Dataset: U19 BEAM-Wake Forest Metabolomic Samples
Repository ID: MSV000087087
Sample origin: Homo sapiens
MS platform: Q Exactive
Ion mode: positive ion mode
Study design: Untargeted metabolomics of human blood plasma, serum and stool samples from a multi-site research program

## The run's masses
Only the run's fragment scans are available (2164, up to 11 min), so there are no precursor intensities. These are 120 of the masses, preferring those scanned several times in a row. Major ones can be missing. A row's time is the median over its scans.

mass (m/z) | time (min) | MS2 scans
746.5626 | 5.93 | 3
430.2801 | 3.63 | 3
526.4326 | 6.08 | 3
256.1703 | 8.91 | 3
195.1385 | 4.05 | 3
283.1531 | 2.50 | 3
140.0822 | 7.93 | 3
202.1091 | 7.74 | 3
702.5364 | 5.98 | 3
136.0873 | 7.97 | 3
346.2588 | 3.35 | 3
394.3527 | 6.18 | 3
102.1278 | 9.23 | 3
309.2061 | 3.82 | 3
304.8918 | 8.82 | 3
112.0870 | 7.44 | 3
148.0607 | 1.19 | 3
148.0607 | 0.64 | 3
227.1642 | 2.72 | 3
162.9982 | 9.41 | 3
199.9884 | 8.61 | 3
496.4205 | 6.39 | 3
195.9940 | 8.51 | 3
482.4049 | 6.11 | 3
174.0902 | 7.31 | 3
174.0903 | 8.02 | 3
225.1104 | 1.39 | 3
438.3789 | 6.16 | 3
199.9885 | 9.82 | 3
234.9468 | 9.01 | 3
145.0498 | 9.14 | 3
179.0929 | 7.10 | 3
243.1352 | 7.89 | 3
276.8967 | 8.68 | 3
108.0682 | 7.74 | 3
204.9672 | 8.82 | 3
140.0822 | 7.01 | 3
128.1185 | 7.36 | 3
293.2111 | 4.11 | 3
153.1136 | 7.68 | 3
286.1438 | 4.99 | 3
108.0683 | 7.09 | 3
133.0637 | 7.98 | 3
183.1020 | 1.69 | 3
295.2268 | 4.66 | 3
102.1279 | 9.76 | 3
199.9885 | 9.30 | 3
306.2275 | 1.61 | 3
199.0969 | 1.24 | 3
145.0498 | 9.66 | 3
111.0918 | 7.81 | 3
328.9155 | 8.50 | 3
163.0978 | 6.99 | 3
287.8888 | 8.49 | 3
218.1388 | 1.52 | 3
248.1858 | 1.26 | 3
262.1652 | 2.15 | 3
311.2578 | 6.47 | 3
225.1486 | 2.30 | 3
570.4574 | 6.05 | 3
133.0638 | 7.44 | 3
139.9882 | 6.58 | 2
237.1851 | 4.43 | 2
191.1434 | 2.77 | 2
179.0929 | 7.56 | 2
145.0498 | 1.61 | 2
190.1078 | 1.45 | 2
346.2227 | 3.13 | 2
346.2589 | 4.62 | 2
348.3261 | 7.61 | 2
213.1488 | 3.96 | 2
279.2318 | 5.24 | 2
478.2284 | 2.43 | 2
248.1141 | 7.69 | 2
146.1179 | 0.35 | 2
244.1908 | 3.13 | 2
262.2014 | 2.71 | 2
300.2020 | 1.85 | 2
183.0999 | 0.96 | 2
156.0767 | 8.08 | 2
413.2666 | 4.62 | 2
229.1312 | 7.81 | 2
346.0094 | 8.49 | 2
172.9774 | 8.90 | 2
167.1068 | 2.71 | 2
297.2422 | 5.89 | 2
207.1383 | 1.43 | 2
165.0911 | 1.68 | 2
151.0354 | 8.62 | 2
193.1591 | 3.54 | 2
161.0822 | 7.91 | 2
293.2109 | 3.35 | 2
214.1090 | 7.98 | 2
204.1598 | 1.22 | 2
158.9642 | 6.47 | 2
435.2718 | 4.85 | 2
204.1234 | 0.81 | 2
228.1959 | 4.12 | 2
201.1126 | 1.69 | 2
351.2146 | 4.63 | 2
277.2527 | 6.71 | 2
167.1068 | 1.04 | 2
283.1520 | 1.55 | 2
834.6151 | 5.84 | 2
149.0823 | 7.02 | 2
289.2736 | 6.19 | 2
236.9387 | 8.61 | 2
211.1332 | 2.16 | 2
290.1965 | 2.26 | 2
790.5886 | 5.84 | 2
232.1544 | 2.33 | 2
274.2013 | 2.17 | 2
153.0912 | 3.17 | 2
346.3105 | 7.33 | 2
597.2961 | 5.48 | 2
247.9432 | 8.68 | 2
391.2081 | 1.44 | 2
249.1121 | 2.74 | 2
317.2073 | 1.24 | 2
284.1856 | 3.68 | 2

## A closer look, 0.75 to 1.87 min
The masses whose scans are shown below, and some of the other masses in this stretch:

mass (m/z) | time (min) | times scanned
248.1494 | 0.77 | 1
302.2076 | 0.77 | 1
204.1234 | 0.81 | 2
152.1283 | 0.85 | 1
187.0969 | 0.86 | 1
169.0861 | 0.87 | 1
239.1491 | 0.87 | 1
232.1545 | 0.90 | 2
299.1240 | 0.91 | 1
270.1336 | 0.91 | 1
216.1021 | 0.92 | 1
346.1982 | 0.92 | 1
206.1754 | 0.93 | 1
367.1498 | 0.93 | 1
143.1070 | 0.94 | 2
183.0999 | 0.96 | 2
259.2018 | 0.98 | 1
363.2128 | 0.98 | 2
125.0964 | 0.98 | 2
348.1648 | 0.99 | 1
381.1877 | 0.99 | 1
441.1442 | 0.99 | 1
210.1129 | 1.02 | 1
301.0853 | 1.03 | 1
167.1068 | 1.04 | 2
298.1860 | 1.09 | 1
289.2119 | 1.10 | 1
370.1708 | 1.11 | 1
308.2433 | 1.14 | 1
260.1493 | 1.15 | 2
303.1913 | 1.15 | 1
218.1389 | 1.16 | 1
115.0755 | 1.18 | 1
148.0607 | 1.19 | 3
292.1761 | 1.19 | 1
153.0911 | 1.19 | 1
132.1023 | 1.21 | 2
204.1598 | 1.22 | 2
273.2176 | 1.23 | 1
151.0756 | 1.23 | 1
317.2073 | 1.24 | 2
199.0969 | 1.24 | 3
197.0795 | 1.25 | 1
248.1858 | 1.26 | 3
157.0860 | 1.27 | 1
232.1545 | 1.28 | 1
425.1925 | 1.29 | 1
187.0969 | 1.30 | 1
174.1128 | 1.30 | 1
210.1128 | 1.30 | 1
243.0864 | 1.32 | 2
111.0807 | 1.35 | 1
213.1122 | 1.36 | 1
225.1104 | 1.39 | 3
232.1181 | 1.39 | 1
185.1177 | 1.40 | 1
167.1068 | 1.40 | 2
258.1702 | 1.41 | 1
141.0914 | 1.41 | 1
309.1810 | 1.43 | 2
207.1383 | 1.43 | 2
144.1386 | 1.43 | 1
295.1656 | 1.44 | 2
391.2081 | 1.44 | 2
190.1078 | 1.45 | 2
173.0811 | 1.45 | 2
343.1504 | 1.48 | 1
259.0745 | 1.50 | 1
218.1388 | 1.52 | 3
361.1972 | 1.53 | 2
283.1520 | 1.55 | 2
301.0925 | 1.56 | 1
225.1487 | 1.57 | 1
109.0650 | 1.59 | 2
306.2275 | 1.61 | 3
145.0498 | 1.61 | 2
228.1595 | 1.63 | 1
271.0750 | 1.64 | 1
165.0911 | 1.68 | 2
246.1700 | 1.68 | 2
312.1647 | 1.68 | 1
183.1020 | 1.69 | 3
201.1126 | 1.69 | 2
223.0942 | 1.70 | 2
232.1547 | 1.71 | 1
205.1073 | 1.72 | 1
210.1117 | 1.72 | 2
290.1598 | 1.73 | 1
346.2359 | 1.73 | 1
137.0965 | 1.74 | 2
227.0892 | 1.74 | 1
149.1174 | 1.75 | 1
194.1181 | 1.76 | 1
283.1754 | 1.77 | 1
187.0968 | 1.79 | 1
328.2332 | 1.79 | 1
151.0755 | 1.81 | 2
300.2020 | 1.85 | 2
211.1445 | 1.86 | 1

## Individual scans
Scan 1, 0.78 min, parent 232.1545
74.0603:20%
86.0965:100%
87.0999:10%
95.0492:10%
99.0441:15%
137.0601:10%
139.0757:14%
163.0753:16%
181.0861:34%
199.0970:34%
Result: Ion formula C11H22NO4+; adduct and structure open. Estimated probability 1.00. Class: Carboxylic acids and derivatives.
Annotated peaks: m/z 139.0757 C8H11O2+; m/z 137.0601 C8H9O2+; m/z 99.0441 C5H7O2+; m/z 95.0492 C6H7O+; m/z 86.0965 C5H12N+; m/z 74.0603 C3H8NO+

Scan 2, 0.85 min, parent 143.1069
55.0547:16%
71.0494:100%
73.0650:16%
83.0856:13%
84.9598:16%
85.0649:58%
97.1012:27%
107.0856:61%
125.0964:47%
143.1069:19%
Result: Ion formula C8H15O2+; adduct and structure open. Estimated probability 1.00.
Annotated peaks: m/z 143.1069 precursor; m/z 125.0964 C8H13O+ (H2O lost); m/z 107.0856 C8H11+ (2 H2O lost); m/z 97.1012 C7H13+ (CH2O2 lost); m/z 85.0649 C5H9O+ (C3H6O lost); m/z 83.0856 C6H11+ (C2H4O2 lost); m/z 73.0650 C4H9O+ (C4H6O lost); m/z 71.0494 C4H7O+ (C4H8O lost); m/z 55.0547 C4H7+ (C4H8O2 lost)

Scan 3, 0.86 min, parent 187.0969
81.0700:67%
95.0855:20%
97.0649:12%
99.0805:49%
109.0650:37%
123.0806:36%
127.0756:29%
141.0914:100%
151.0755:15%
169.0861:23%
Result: Ion formula C9H15O4+; adduct and structure open. Estimated probability 1.00.
Annotated peaks: m/z 169.0861 C9H13O3+ (H2O lost); m/z 151.0755 C9H11O2+ (2 H2O lost); m/z 141.0914 C8H13O2+ (CH2O2 lost); m/z 127.0756 C7H11O2+ (C2H4O2 lost); m/z 123.0806 C8H11O+ (CH2O2 + H2O lost); m/z 109.0650 C7H9O+ (C2H6O3 lost); m/z 99.0805 C6H11O+ (C3H4O3 lost); m/z 97.0649 C6H9O+ (C3H6O3 lost); m/z 95.0855 C7H11+ (C2H4O4 lost); m/z 81.0700 C6H9+

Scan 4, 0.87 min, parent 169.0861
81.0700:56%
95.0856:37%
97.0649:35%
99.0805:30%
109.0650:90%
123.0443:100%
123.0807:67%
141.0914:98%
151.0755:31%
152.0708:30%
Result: Ion formula C9H13O3+; adduct and structure open. Estimated probability 1.00.
Annotated peaks: m/z 151.0755 C9H11O2+ (H2O lost); m/z 141.0914 C8H13O2+ (CO lost); m/z 123.0807 C8H11O+ (CH2O2 lost); m/z 123.0443 C7H7O2+ (C2H6O lost); m/z 109.0650 C7H9O+ (C2H4O2 lost); m/z 99.0805 C6H11O+ (C3H2O2 lost); m/z 97.0649 C6H9O+ (C3H4O2 lost); m/z 95.0856 C7H11+ (C2H2O3 lost); m/z 81.0700 C6H9+ (C3H4O3 lost)

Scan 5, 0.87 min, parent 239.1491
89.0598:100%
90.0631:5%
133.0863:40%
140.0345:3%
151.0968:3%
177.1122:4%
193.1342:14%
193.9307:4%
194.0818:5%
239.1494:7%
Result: Ion formula C10H23O6+; adduct and structure open. Estimated probability 1.00. Class: Organooxygen compounds. Possibly formed in the source.
Annotated peaks: m/z 239.1494 precursor; m/z 133.0863 C6H13O3+; m/z 89.0598 C4H9O2+

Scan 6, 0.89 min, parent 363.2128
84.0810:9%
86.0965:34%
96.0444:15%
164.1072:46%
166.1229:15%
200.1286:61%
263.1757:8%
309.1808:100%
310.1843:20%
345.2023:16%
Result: Ion C16H31N2O7+, likely [M+H]+ of C16H30N2O7; structure open. Estimated probability 0.96.
Annotated peaks: m/z 345.2023 C16H29N2O6+ (H2O lost); m/z 309.1808 C16H25N2O4+ (3 H2O lost); m/z 263.1757 C15H23N2O2+; m/z 200.1286 C10H18NO3+; m/z 166.1229 C10H16NO+; m/z 164.1072 C10H14NO+; m/z 96.0444 C5H6NO+; m/z 86.0965 C5H12N+; m/z 84.0810 C5H10N+

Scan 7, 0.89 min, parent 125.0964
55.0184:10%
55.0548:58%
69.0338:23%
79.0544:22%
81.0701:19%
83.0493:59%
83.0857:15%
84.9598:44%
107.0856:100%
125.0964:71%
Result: Tentative composition C8H13O+. Estimated probability 0.89.
Annotated peaks: m/z 125.0964 precursor; m/z 107.0856 C8H11+ (H2O lost); m/z 83.0857 C6H11+ (C2H2O lost); m/z 83.0493 C5H7O+ (C3H6 lost); m/z 81.0701 C6H9+ (C2H4O lost); m/z 79.0544 C6H7+ (C2H6O lost); m/z 69.0338 C4H5O+ (C4H8 lost); m/z 55.0548 C4H7+ (C4H6O lost); m/z 55.0184 C3H3O+ (C5H10 lost)

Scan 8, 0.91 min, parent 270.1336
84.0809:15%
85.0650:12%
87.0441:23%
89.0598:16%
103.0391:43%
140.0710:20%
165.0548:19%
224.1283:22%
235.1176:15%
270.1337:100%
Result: Tentative composition C13H20NO5+. Estimated probability 0.83.
Annotated peaks: m/z 270.1337 precursor; m/z 224.1283 C12H18NO3+ (CH2O2 lost); m/z 165.0548 C9H9O3+; m/z 140.0710 C7H10NO2+; m/z 103.0391 C4H7O3+; m/z 89.0598 C4H9O2+; m/z 87.0441 C4H7O2+; m/z 85.0650 C5H9O+; m/z 84.0809 C5H10N+

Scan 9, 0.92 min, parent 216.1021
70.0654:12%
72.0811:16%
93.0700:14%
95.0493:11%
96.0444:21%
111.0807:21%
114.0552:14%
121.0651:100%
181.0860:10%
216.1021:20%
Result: Ion formula C13H14NO2+; adduct and structure open. Estimated probability 0.92.
Annotated peaks: m/z 216.1021 precursor; m/z 121.0651 C8H9O+ (C5H5NO lost); m/z 114.0552 C5H8NO2+; m/z 111.0807 C7H11O+; m/z 96.0444 C5H6NO+; m/z 95.0493 C6H7O+; m/z 93.0700 C7H9+; m/z 70.0654 C4H8N+

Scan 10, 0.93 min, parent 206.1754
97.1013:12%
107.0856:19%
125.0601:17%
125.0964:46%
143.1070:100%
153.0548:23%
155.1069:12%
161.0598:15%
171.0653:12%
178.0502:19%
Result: Ion C10H24NO3+, likely [M+NH4]+ of C10H20O3; structure open. Estimated probability 0.95.
Annotated peaks: m/z 143.1070 C8H15O2+; m/z 125.0964 C8H13O+; m/z 107.0856 C8H11+; m/z 97.1013 C7H13+

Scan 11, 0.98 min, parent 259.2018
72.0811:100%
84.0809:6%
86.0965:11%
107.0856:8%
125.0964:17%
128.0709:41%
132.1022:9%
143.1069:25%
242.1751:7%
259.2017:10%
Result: Ion C13H27N2O3+, likely [M+H]+ of C13H26N2O3; structure open. Estimated probability 0.96.
Structure candidates for C13H26N2O3 [M+H]+, most likely first: 0.15 NCCCCNC(=O)CCCCCCCC(=O)O (in silico); 0.85 something else
Annotated peaks: m/z 259.2017 precursor; m/z 242.1751 C13H24NO3+ (NH3 lost); m/z 143.1069 C8H15O2+; m/z 132.1022 C6H14NO2+; m/z 128.0709 C6H10NO2+; m/z 125.0964 C8H13O+; m/z 107.0856 C8H11+; m/z 86.0965 C5H12N+; m/z 84.0809 C5H10N+; m/z 72.0811 C4H10N+

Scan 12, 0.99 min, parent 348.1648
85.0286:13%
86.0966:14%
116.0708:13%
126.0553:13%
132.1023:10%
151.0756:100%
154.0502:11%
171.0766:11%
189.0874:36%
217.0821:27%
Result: Ion C15H26NO8+, likely [M+NH4]+ of C15H22O8; structure open. Estimated probability 0.98.
Annotated peaks: m/z 154.0502 C7H8NO3+; m/z 151.0756 C9H11O2+; m/z 85.0286 C4H5O2+

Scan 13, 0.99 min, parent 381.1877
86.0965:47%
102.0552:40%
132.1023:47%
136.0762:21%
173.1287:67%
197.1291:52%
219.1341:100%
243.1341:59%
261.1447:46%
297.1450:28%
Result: Ion C15H29N2O9+, likely [M+H]+ of C15H28N2O9; structure open. Estimated probability 0.97. Class: Carboxylic acids and derivatives.
Annotated peaks: m/z 297.1450 C14H21N2O5+; m/z 261.1447 C11H21N2O5+; m/z 243.1341 C11H19N2O4+; m/z 219.1341 C9H19N2O4+; m/z 197.1291 C10H17N2O2+; m/z 173.1287 C8H17N2O2+; m/z 136.0762 C8H10NO+; m/z 132.1023 C6H14NO2+; m/z 102.0552 C4H8NO2+; m/z 86.0965 C5H12N+

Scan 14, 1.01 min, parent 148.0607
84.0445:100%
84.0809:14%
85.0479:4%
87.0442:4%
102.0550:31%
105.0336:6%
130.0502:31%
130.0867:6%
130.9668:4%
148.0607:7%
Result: Level 2: glutamic acid | C5H9NO4 | [M+H]+ | NC(CCC(=O)O)C(=O)O. Belongs to Carboxylic acids and derivatives.
Annotated peaks: m/z 148.0607 precursor; m/z 130.0502 C5H8NO3+ (H2O lost); m/z 102.0550 C4H8NO2+ (CH2O2 lost); m/z 84.0445 C4H6NO+ (CH2O2 + H2O lost)

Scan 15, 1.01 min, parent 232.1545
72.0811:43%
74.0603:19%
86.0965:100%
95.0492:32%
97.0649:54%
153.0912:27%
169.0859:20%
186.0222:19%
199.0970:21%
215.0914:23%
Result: Ion formula C11H22NO4+; adduct and structure open. Estimated probability 0.95.
Annotated peaks: m/z 169.0859 C9H13O3+; m/z 153.0912 C9H13O2+; m/z 97.0649 C6H9O+; m/z 95.0492 C6H7O+

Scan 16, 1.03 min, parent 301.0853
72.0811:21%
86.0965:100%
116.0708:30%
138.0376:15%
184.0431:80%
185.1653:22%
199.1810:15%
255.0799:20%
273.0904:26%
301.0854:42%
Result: Ion C12H17N2O5S+, likely [M+H]+ of C12H16N2O5S; structure open. Estimated probability 0.77.
Annotated peaks: m/z 301.0854 precursor; m/z 273.0904 C11H17N2O4S+ (CO lost); m/z 255.0799 C11H15N2O3S+ (CH2O2 lost); m/z 184.0431 C8H10NO2S+; m/z 138.0376 C7H8NS+; m/z 116.0708 C5H10NO2+; m/z 86.0965 C5H12N+; m/z 72.0811 C4H10N+

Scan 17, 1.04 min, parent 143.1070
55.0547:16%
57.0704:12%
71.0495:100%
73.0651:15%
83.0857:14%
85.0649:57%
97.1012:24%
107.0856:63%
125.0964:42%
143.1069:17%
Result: Ion formula C8H15O2+; adduct and structure open. Estimated probability 1.00.
Annotated peaks: m/z 143.1069 precursor; m/z 125.0964 C8H13O+ (H2O lost); m/z 107.0856 C8H11+ (2 H2O lost); m/z 97.1012 C7H13+ (CH2O2 lost); m/z 85.0649 C5H9O+ (C3H6O lost); m/z 83.0857 C6H11+ (C2H4O2 lost); m/z 73.0651 C4H9O+ (C4H6O lost); m/z 71.0495 C4H7O+ (C4H8O lost); m/z 57.0704 C4H9+ (C4H6O2 lost); m/z 55.0547 C4H7+ (C4H8O2 lost)

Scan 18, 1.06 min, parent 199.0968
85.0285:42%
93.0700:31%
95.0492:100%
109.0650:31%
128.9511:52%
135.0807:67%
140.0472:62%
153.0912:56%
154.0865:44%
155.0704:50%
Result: Formula only (level 4): ion C10H15O4+; adduct uncertain.
Annotated peaks: m/z 155.0704 C8H11O3+ (C2H4O lost); m/z 153.0912 C9H13O2+ (CH2O2 lost); m/z 140.0472 C7H8O3+•; m/z 135.0807 C9H11O+ (CH2O2 + H2O lost); m/z 109.0650 C7H9O+ (C3H6O3 lost); m/z 95.0492 C6H7O+; m/z 93.0700 C7H9+; m/z 85.0285 C4H5O2+

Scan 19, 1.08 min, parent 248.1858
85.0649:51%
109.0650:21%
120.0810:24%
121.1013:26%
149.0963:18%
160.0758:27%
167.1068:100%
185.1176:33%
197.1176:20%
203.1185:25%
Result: Ion formula C12H26NO4+; adduct and structure open. Estimated probability 0.96.
Annotated peaks: m/z 185.1176 C10H17O3+; m/z 167.1068 C10H15O2+; m/z 149.0963 C10H13O+; m/z 121.1013 C9H13+; m/z 109.0650 C7H9O+; m/z 85.0649 C5H9O+

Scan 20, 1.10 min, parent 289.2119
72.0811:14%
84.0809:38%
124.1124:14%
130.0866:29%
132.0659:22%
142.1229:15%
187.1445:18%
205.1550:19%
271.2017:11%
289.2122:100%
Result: Ion C14H29N2O4+, likely [M+H]+ of C14H28N2O4; structure open. Estimated probability 0.91.
Annotated peaks: m/z 289.2122 precursor; m/z 271.2017 C14H27N2O3+ (H2O lost); m/z 205.1550 C9H21N2O3+ (C5H8O lost); m/z 187.1445 C9H19N2O2+; m/z 142.1229 C8H16NO+; m/z 132.0659 C5H10NO3+; m/z 130.0866 C6H12NO2+; m/z 124.1124 C8H14N+; m/z 84.0809 C5H10N+; m/z 72.0811 C4H10N+

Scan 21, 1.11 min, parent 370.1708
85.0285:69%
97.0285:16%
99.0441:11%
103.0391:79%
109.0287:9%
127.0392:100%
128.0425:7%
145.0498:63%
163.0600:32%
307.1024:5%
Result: Ion C14H28NO10+, likely [M+NH4]+ of C14H24O10; structure open. Estimated probability 0.99. Class: Saccharolipids.
Structure candidates for C14H24O10 [M+NH4]+, most likely first: 0.23 CCOC1OC(COC(=O)CC(C)(O)CC(=O)O)C(O)C(O)C1O; 0.07 CCOC1OC(CO)C(OC(=O)CC(C)(O)CC(=O)O)C(O)C1O; 0.70 something else
Annotated peaks: m/z 307.1024 C12H19O9+; m/z 163.0600 C6H11O5+; m/z 145.0498 C6H9O4+; m/z 127.0392 C6H7O3+; m/z 109.0287 C6H5O2+; m/z 103.0391 C4H7O3+; m/z 99.0441 C5H7O2+; m/z 97.0285 C5H5O2+; m/z 85.0285 C4H5O2+

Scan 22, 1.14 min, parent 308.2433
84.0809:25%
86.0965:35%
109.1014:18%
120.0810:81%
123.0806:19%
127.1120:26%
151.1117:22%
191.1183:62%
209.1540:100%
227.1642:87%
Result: Ion formula C15H34NO5+; adduct and structure open. Estimated probability 0.93.
Annotated peaks: m/z 227.1642 C13H23O3+; m/z 209.1540 C13H21O2+; m/z 151.1117 C10H15O+; m/z 127.1120 C8H15O+; m/z 123.0806 C8H11O+; m/z 109.1014 C8H13+

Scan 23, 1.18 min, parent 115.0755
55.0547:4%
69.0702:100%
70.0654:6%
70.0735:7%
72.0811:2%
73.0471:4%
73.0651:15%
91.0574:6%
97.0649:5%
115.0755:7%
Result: Ion C6H11O2+, likely [M+H]+ of C6H10O2; structure open. Estimated probability 0.99. Class: Lactones.
Structure candidates for C6H10O2 [M+H]+, most likely first: 0.31 Caprolactone, O=C1CCCCCO1; 0.05 5-Hexanolide, CC1CCCC(=O)O1; 0.04 Gamma-Caprolactone, CCC1CCC(=O)O1; 0.60 something else
Annotated peaks: m/z 115.0755 precursor; m/z 97.0649 C6H9O+ (H2O lost); m/z 73.0651 C4H9O+ (C2H2O lost); m/z 69.0702 C5H9+ (CH2O2 lost); m/z 55.0547 C4H7+ (C2H4O2 lost)

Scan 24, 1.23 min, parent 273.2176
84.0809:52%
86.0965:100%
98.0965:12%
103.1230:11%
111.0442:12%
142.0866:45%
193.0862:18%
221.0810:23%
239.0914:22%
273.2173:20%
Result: Ion C14H29N2O3+, likely [M+H]+ of C14H28N2O3; structure open. Estimated probability 0.82.
Annotated peaks: m/z 273.2173 precursor; m/z 142.0866 C7H12NO2+; m/z 111.0442 C6H7O2+; m/z 103.1230 C5H15N2+; m/z 98.0965 C6H12N+; m/z 86.0965 C5H12N+; m/z 84.0809 C5H10N+

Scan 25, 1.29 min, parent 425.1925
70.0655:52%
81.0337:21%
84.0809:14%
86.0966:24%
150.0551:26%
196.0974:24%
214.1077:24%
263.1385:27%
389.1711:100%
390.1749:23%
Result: Ion C20H29N2O8+, likely [M+H]+ of C20H28N2O8; structure open. Estimated probability 0.96. Class: Carboxylic acids and derivatives.
Structure candidates for C20H28N2O8 [M+H]+, most likely first: 0.10 O=C(O)C(Cc1ccccc1)NC(=O)C1CCCN1CC(=O)C(O)C(O)C(O)CO (in silico); 0.09 O=C(O)C(Cc1ccccc1)NC(=O)C1CCCN1CC1(O)OC(CO)C(O)C1O (in silico); 0.81 something else
Annotated peaks: m/z 389.1711 C20H25N2O6+ (2 H2O lost); m/z 263.1385 C14H19N2O3+; m/z 214.1077 C10H16NO4+; m/z 196.0974 C10H14NO3+; m/z 150.0551 C8H8NO2+; m/z 86.0966 C5H12N+; m/z 84.0809 C5H10N+; m/z 81.0337 C5H5O+; m/z 70.0655 C4H8N+

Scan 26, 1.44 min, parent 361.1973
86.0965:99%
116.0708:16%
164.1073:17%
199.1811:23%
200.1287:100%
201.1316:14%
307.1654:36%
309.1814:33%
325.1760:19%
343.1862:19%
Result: Ion C16H29N2O7+, likely [M+H]+ of C16H28N2O7; structure open. Estimated probability 0.87. Class: Carboxylic acids and derivatives.
Annotated peaks: m/z 343.1862 C16H27N2O6+ (H2O lost); m/z 325.1760 C16H25N2O5+ (2 H2O lost); m/z 307.1654 C16H23N2O4+ (3 H2O lost); m/z 200.1287 C10H18NO3+; m/z 199.1811 C11H23N2O+; m/z 164.1073 C10H14NO+; m/z 116.0708 C5H10NO2+; m/z 86.0965 C5H12N+

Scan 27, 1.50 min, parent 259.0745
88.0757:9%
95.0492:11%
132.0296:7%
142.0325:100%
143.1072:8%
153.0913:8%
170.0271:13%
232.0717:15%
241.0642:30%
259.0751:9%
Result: Ion C10H15N2O4S+, likely [M+H]+ of C10H14N2O4S; structure open. Estimated probability 0.80.
Annotated peaks: m/z 259.0751 precursor; m/z 241.0642 C10H13N2O3S+ (H2O lost); m/z 170.0271 C7H8NO2S+ (C3H7NO2 lost); m/z 153.0913 C9H13O2+; m/z 143.1072 C8H15O2+; m/z 142.0325 C6H8NOS+; m/z 132.0296 C4H6NO4+; m/z 95.0492 C6H7O+; m/z 88.0757 C4H10NO+

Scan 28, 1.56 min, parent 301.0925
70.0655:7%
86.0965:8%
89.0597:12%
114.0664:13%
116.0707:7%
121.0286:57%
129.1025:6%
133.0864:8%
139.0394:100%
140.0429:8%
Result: Precursor loses C6H10O5 to 139.0394, C6H12O6 to 121.0286. By mass alone: 139.0394 C7H7O3+, 133.0864 C6H13O3+, 116.0707 C5H10NO2+, 114.0664 C4H8N3O+, 89.0597 C4H9O2+, 86.0965 C5H12N+, 70.0655 C4H8N+.

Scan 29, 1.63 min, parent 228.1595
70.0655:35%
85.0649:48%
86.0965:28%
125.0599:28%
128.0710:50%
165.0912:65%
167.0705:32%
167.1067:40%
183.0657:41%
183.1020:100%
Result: Ion formula C12H22NO3+; adduct and structure open. Estimated probability 0.91.
Annotated peaks: m/z 183.1020 C10H15O3+ (C2H7N lost); m/z 167.1067 C10H15O2+ (C2H7NO lost); m/z 165.0912 C10H13O2+; m/z 125.0599 C7H9O2+; m/z 85.0649 C5H9O+

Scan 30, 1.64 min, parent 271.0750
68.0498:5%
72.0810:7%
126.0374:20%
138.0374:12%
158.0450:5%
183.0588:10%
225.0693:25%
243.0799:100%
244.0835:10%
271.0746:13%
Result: Tentative composition C11H15N2O4S+. Estimated probability 0.76.
Annotated peaks: m/z 271.0746 precursor; m/z 243.0799 C10H15N2O3S+ (CO lost); m/z 225.0693 C10H13N2O2S+ (CH2O2 lost); m/z 183.0588 C8H11N2OS+ (C3H4O3 lost); m/z 158.0450 C6H8NO4+; m/z 138.0374 C7H8NS+; m/z 126.0374 C6H8NS+; m/z 72.0810 C4H10N+; m/z 68.0498 C4H6N+

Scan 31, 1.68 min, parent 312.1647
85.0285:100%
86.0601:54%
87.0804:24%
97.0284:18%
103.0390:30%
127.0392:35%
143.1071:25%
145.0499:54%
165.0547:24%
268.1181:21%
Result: Ion formula C12H26NO8+; adduct and structure open. Estimated probability 1.00.
Annotated peaks: m/z 165.0547 C9H9O3+; m/z 145.0499 C6H9O4+; m/z 143.1071 C8H15O2+; m/z 127.0392 C6H7O3+; m/z 103.0390 C4H7O3+; m/z 97.0284 C5H5O2+; m/z 87.0804 C5H11O+; m/z 85.0285 C4H5O2+

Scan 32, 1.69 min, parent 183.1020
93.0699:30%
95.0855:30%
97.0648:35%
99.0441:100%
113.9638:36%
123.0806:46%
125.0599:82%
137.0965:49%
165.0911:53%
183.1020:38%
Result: Ion formula C10H15O3+; adduct and structure open. Estimated probability 1.00.
Annotated peaks: m/z 183.1020 precursor; m/z 165.0911 C10H13O2+ (H2O lost); m/z 137.0965 C9H13O+ (CH2O2 lost); m/z 125.0599 C7H9O2+ (C3H6O lost); m/z 123.0806 C8H11O+ (C2H4O2 lost); m/z 99.0441 C5H7O2+ (C5H8O lost); m/z 97.0648 C6H9O+ (C4H6O2 lost); m/z 95.0855 C7H11+ (C3H4O3 lost); m/z 93.0699 C7H9+ (C3H6O3 lost)

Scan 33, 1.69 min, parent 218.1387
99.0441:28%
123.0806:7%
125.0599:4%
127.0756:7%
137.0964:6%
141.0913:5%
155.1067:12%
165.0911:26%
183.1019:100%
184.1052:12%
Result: Ion C10H20NO4+, likely [M+NH4]+ of C10H16O4; structure open. Estimated probability 0.99.
Structure candidates for C10H16O4 [M+NH4]+, most likely first: 0.18 6,9-dioxo-decanoic acid, CC(=O)CCC(=O)CCCCC(=O)O; 0.82 something else
Annotated peaks: m/z 183.1019 C10H15O3+ (H2O + NH3 lost); m/z 165.0911 C10H13O2+ (2 H2O + NH3 lost); m/z 155.1067 C9H15O2+ (CH5NO2 lost); m/z 141.0913 C8H13O2+ (C2H7NO2 lost); m/z 137.0964 C9H13O+; m/z 127.0756 C7H11O2+ (C3H9NO2 lost); m/z 123.0806 C8H11O+; m/z 99.0441 C5H7O2+

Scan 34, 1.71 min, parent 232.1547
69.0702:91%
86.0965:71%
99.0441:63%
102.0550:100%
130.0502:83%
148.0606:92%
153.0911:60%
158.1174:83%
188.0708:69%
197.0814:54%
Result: Ion formula C11H22NO4+; adduct and structure open. Estimated probability 0.99. Class: Carboxylic acids and derivatives.
Annotated peaks: m/z 158.1174 C8H16NO2+ (C3H6O2 lost); m/z 153.0911 C9H13O2+; m/z 148.0606 C5H10NO4+ (C6H12 lost); m/z 130.0502 C5H8NO3+; m/z 102.0550 C4H8NO2+; m/z 99.0441 C5H7O2+; m/z 86.0965 C5H12N+; m/z 69.0702 C5H9+

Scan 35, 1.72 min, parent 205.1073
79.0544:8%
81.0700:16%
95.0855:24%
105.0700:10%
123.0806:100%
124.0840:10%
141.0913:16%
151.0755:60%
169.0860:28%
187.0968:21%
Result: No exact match. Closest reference: Hydroxysebacic acid, O=C(O)CCCCCCC(O)CC(=O)O ([M+H]+ 219.1227), shifted by -14.0157 (-CH2). Likely C9H16O5, observed as [M+H]+. Treat the relationship as a lead only.
Annotated peaks: m/z 187.0968 C9H15O4+ (H2O lost); m/z 169.0860 C9H13O3+ (2 H2O lost); m/z 151.0755 C9H11O2+ (3 H2O lost); m/z 141.0913 C8H13O2+ (CH2O2 + H2O lost); m/z 123.0806 C8H11O+; m/z 105.0700 C8H9+; m/z 95.0855 C7H11+; m/z 81.0700 C6H9+; m/z 79.0544 C6H7+

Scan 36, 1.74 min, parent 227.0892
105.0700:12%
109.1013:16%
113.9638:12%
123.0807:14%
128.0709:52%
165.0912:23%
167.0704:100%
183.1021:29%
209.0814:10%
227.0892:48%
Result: Comes out with scan 35, and the two masses fit one molecule, C9H16O5, as [M+H]+ there and [M+Na]+ here. The ion is then C9H16NaO5+.
Annotated peaks: m/z 227.0892 precursor; m/z 167.0704 C9H11O3+; m/z 123.0807 C8H11O+; m/z 109.1013 C8H13+; m/z 105.0700 C8H9+

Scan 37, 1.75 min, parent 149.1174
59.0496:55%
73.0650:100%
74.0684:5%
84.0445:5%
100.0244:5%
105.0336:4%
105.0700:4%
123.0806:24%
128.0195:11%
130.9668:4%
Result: Ion C7H17O3+, likely [M+H]+ of C7H16O3; structure open. Estimated probability 0.99. Class: Organooxygen compounds.
Annotated peaks: m/z 73.0650 C4H9O+ (C3H8O2 lost); m/z 59.0496 C3H7O+ (C4H10O2 lost)

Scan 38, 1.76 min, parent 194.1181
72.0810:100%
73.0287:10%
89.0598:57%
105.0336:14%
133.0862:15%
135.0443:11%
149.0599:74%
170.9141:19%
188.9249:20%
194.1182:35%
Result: Ion C11H16NO2+, likely [M+H]+ of C11H15NO2; structure open. Estimated probability 0.90. Class: Benzene and substituted derivatives.
Structure candidates for C11H15NO2 [M+H]+, most likely first: 0.40 2-(Dimethylamino)ethyl benzoate, CN(C)CCOC(=O)c1ccccc1; 0.60 something else
Annotated peaks: m/z 194.1182 precursor; m/z 149.0599 C9H9O2+ (C2H7N lost); m/z 135.0443 C8H7O2+ (C3H9N lost); m/z 105.0336 C7H5O+ (C4H11NO lost); m/z 73.0287 C3H5O2+; m/z 72.0810 C4H10N+

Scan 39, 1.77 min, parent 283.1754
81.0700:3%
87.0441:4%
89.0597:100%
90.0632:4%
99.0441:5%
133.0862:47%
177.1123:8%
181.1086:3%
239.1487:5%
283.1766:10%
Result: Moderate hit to Hexaethylene glycol, OCCOCCOCCOCCOCCOCCO; C12H26O7 as [M+H]+. The formula is firmer than the structure. (Organooxygen compounds).
Annotated peaks: m/z 283.1766 precursor; m/z 239.1487 C10H23O6+ (C2H4O lost); m/z 177.1123 C8H17O4+; m/z 133.0862 C6H13O3+; m/z 89.0597 C4H9O2+; m/z 87.0441 C4H7O2+

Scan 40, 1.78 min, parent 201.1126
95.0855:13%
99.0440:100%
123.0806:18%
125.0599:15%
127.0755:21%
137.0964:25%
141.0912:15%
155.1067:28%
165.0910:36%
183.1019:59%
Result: Ion formula C10H17O4+; adduct and structure open. Estimated probability 1.00.
Annotated peaks: m/z 183.1019 C10H15O3+ (H2O lost); m/z 165.0910 C10H13O2+ (2 H2O lost); m/z 155.1067 C9H15O2+ (CH2O2 lost); m/z 141.0912 C8H13O2+ (C2H4O2 lost); m/z 137.0964 C9H13O+ (CH2O2 + H2O lost); m/z 127.0755 C7H11O2+ (C3H6O2 lost); m/z 125.0599 C7H9O2+ (C3H8O2 lost); m/z 123.0806 C8H11O+ (C2H6O3 lost); m/z 99.0440 C5H7O2+; m/z 95.0855 C7H11+

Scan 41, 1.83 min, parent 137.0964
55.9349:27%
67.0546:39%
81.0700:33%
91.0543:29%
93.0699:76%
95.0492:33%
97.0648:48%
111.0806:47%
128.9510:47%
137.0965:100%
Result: Ion formula C9H13O+; adduct and structure open. Estimated probability 1.00.
Annotated peaks: m/z 137.0965 precursor; m/z 111.0806 C7H11O+ (C2H2 lost); m/z 97.0648 C6H9O+ (C3H4 lost); m/z 95.0492 C6H7O+ (C3H6 lost); m/z 93.0699 C7H9+ (C2H4O lost); m/z 91.0543 C7H7+ (C2H6O lost); m/z 81.0700 C6H9+ (C3H4O lost); m/z 67.0546 C5H7+ (C4H6O lost)

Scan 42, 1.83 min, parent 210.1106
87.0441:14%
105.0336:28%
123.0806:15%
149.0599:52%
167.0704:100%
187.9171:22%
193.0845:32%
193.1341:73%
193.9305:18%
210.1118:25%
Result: Ion formula C11H16NO3+; adduct and structure open. Estimated probability 0.91.
Annotated peaks: m/z 210.1118 precursor; m/z 167.0704 C9H11O3+ (C2H5N lost); m/z 149.0599 C9H9O2+ (C2H7NO lost); m/z 123.0806 C8H11O+ (C3H5NO2 lost); m/z 105.0336 C7H5O+; m/z 87.0441 C4H7O2+

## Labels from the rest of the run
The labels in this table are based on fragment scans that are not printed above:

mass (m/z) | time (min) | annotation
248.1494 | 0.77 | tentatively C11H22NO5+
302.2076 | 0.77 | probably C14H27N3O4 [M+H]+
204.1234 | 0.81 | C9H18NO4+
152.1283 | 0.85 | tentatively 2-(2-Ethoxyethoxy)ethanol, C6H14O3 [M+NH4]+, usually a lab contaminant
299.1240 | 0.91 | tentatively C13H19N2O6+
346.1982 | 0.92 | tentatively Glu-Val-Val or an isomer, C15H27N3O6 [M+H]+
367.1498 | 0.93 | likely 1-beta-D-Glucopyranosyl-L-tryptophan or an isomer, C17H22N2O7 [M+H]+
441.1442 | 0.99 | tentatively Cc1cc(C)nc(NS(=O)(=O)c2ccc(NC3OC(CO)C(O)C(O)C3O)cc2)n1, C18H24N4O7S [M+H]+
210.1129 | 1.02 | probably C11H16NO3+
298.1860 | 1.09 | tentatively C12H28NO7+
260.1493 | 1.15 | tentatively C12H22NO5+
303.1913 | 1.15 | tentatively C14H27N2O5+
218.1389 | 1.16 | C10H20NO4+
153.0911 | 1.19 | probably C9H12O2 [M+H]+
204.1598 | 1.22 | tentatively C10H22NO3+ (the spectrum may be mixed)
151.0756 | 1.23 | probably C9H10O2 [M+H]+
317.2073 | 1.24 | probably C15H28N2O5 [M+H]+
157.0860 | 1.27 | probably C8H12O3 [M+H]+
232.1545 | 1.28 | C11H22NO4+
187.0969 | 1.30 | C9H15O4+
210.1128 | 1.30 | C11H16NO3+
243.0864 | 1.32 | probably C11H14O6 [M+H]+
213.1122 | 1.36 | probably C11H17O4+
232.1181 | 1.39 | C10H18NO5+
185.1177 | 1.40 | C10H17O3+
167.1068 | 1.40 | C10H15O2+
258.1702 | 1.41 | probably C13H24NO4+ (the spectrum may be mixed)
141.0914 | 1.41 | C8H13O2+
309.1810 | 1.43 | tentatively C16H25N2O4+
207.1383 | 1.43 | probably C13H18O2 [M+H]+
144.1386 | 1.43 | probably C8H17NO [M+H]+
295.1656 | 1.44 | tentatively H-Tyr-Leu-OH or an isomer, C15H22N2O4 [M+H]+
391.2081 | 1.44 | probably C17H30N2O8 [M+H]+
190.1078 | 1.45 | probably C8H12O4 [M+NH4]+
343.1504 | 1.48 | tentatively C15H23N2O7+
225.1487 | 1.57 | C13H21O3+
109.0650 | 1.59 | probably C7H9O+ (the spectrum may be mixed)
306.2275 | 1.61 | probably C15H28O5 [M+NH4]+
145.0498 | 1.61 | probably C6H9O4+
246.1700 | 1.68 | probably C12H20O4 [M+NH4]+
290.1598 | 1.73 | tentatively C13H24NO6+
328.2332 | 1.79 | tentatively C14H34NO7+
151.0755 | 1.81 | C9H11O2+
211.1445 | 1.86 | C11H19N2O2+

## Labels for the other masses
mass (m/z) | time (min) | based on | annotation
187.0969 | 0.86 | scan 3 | C9H15O4+
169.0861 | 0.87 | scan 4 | C9H13O3+
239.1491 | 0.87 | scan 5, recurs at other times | C10H23O6+ (perhaps background, or a peak's tail)
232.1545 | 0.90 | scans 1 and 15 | C11H22NO4+
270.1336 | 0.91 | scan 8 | tentatively C13H20NO5+
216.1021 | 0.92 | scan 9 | C13H14NO2+
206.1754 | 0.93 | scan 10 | probably C10H20O3 [M+NH4]+
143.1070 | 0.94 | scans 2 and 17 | C8H15O2+
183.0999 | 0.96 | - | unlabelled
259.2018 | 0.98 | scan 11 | probably C13H26N2O3 [M+H]+
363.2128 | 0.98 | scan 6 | probably C16H30N2O7 [M+H]+
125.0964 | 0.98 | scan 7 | tentatively C8H13O+
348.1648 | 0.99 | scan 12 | probably C15H22O8 [M+NH4]+
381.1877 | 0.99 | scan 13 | probably C15H28N2O9 [M+H]+
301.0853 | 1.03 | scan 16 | probably C12H16N2O5S [M+H]+
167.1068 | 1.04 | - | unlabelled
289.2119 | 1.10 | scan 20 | probably C14H28N2O4 [M+H]+
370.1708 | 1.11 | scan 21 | probably C14H24O10 [M+NH4]+
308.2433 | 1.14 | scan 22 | C15H34NO5+
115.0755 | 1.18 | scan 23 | probably C6H10O2 [M+H]+
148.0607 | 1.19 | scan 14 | putatively glutamic acid, C5H9NO4 [M+H]+
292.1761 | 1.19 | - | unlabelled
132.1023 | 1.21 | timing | probably [M+NH4]+ of the molecule that gives 115.0755 (C6H10O2)
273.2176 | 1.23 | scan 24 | probably C14H28N2O3 [M+H]+
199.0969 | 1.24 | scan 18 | C10H15O4+
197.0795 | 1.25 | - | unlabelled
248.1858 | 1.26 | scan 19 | C12H26NO4+
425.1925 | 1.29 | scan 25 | probably C20H28N2O8 [M+H]+
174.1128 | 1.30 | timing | probably [M+NH4]+ of the molecule that gives 157.0860 (C8H12O3)
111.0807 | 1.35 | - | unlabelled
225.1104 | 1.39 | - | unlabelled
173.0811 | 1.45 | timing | probably [M+H]+ of the molecule that gives 190.1078 (C8H12O4)
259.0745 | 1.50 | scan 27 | probably C10H14N2O4S [M+H]+
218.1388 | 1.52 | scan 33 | probably C10H16O4 [M+NH4]+
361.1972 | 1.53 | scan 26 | probably C16H28N2O7 [M+H]+
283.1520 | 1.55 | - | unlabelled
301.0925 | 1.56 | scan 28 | unlabelled
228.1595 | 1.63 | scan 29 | C12H22NO3+
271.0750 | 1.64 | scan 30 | tentatively C11H15N2O4S+
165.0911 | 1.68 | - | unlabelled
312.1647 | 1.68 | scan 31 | C12H26NO8+
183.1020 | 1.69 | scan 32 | C10H15O3+
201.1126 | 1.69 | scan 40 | C10H17O4+
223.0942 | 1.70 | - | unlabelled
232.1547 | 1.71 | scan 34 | C11H22NO4+
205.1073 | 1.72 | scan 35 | probably C9H16O5 [M+H]+
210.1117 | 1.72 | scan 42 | C11H16NO3+
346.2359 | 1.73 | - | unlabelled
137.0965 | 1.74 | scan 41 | C9H13O+
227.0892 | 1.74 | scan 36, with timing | probably [M+Na]+ of the molecule that gives 205.1073 (C9H16O5)
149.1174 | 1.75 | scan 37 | probably C7H16O3 [M+H]+
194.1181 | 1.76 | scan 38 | probably C11H15NO2 [M+H]+
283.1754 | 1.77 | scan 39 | tentatively Hexaethylene glycol or an isomer, C12H26O7 [M+H]+, usually a lab contaminant
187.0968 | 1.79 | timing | probably [M+H-H2O]+ of the molecule that gives 205.1073 (C9H16O5)
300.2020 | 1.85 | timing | probably [M+NH4]+ of the molecule that gives 283.1754 (tentatively Hexaethylene glycol or an isomer), usually a lab contaminant

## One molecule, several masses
- At 1.18 min, 2 masses probably come from one molecule, C6H10O2: 115.0755 [M+H]+ and 132.1023 [M+NH4]+.
- At 1.27 min, 2 masses probably come from one molecule, C8H12O3: 157.0860 [M+H]+ and 174.1128 [M+NH4]+.
- At 1.45 min, 2 masses probably come from one molecule, C8H12O4: 190.1078 [M+NH4]+ and 173.0811 [M+H]+.
- At 1.72 min, 3 masses probably come from one molecule, C9H16O5: 205.1073 [M+H]+, 227.0892 [M+Na]+ and 187.0968 [M+H-H2O]+.
- At 1.77 min, 2 masses probably come from one molecule, tentatively Hexaethylene glycol or an isomer (C12H26O7), usually a lab contaminant: 283.1754 [M+H]+ and 300.2020 [M+NH4]+.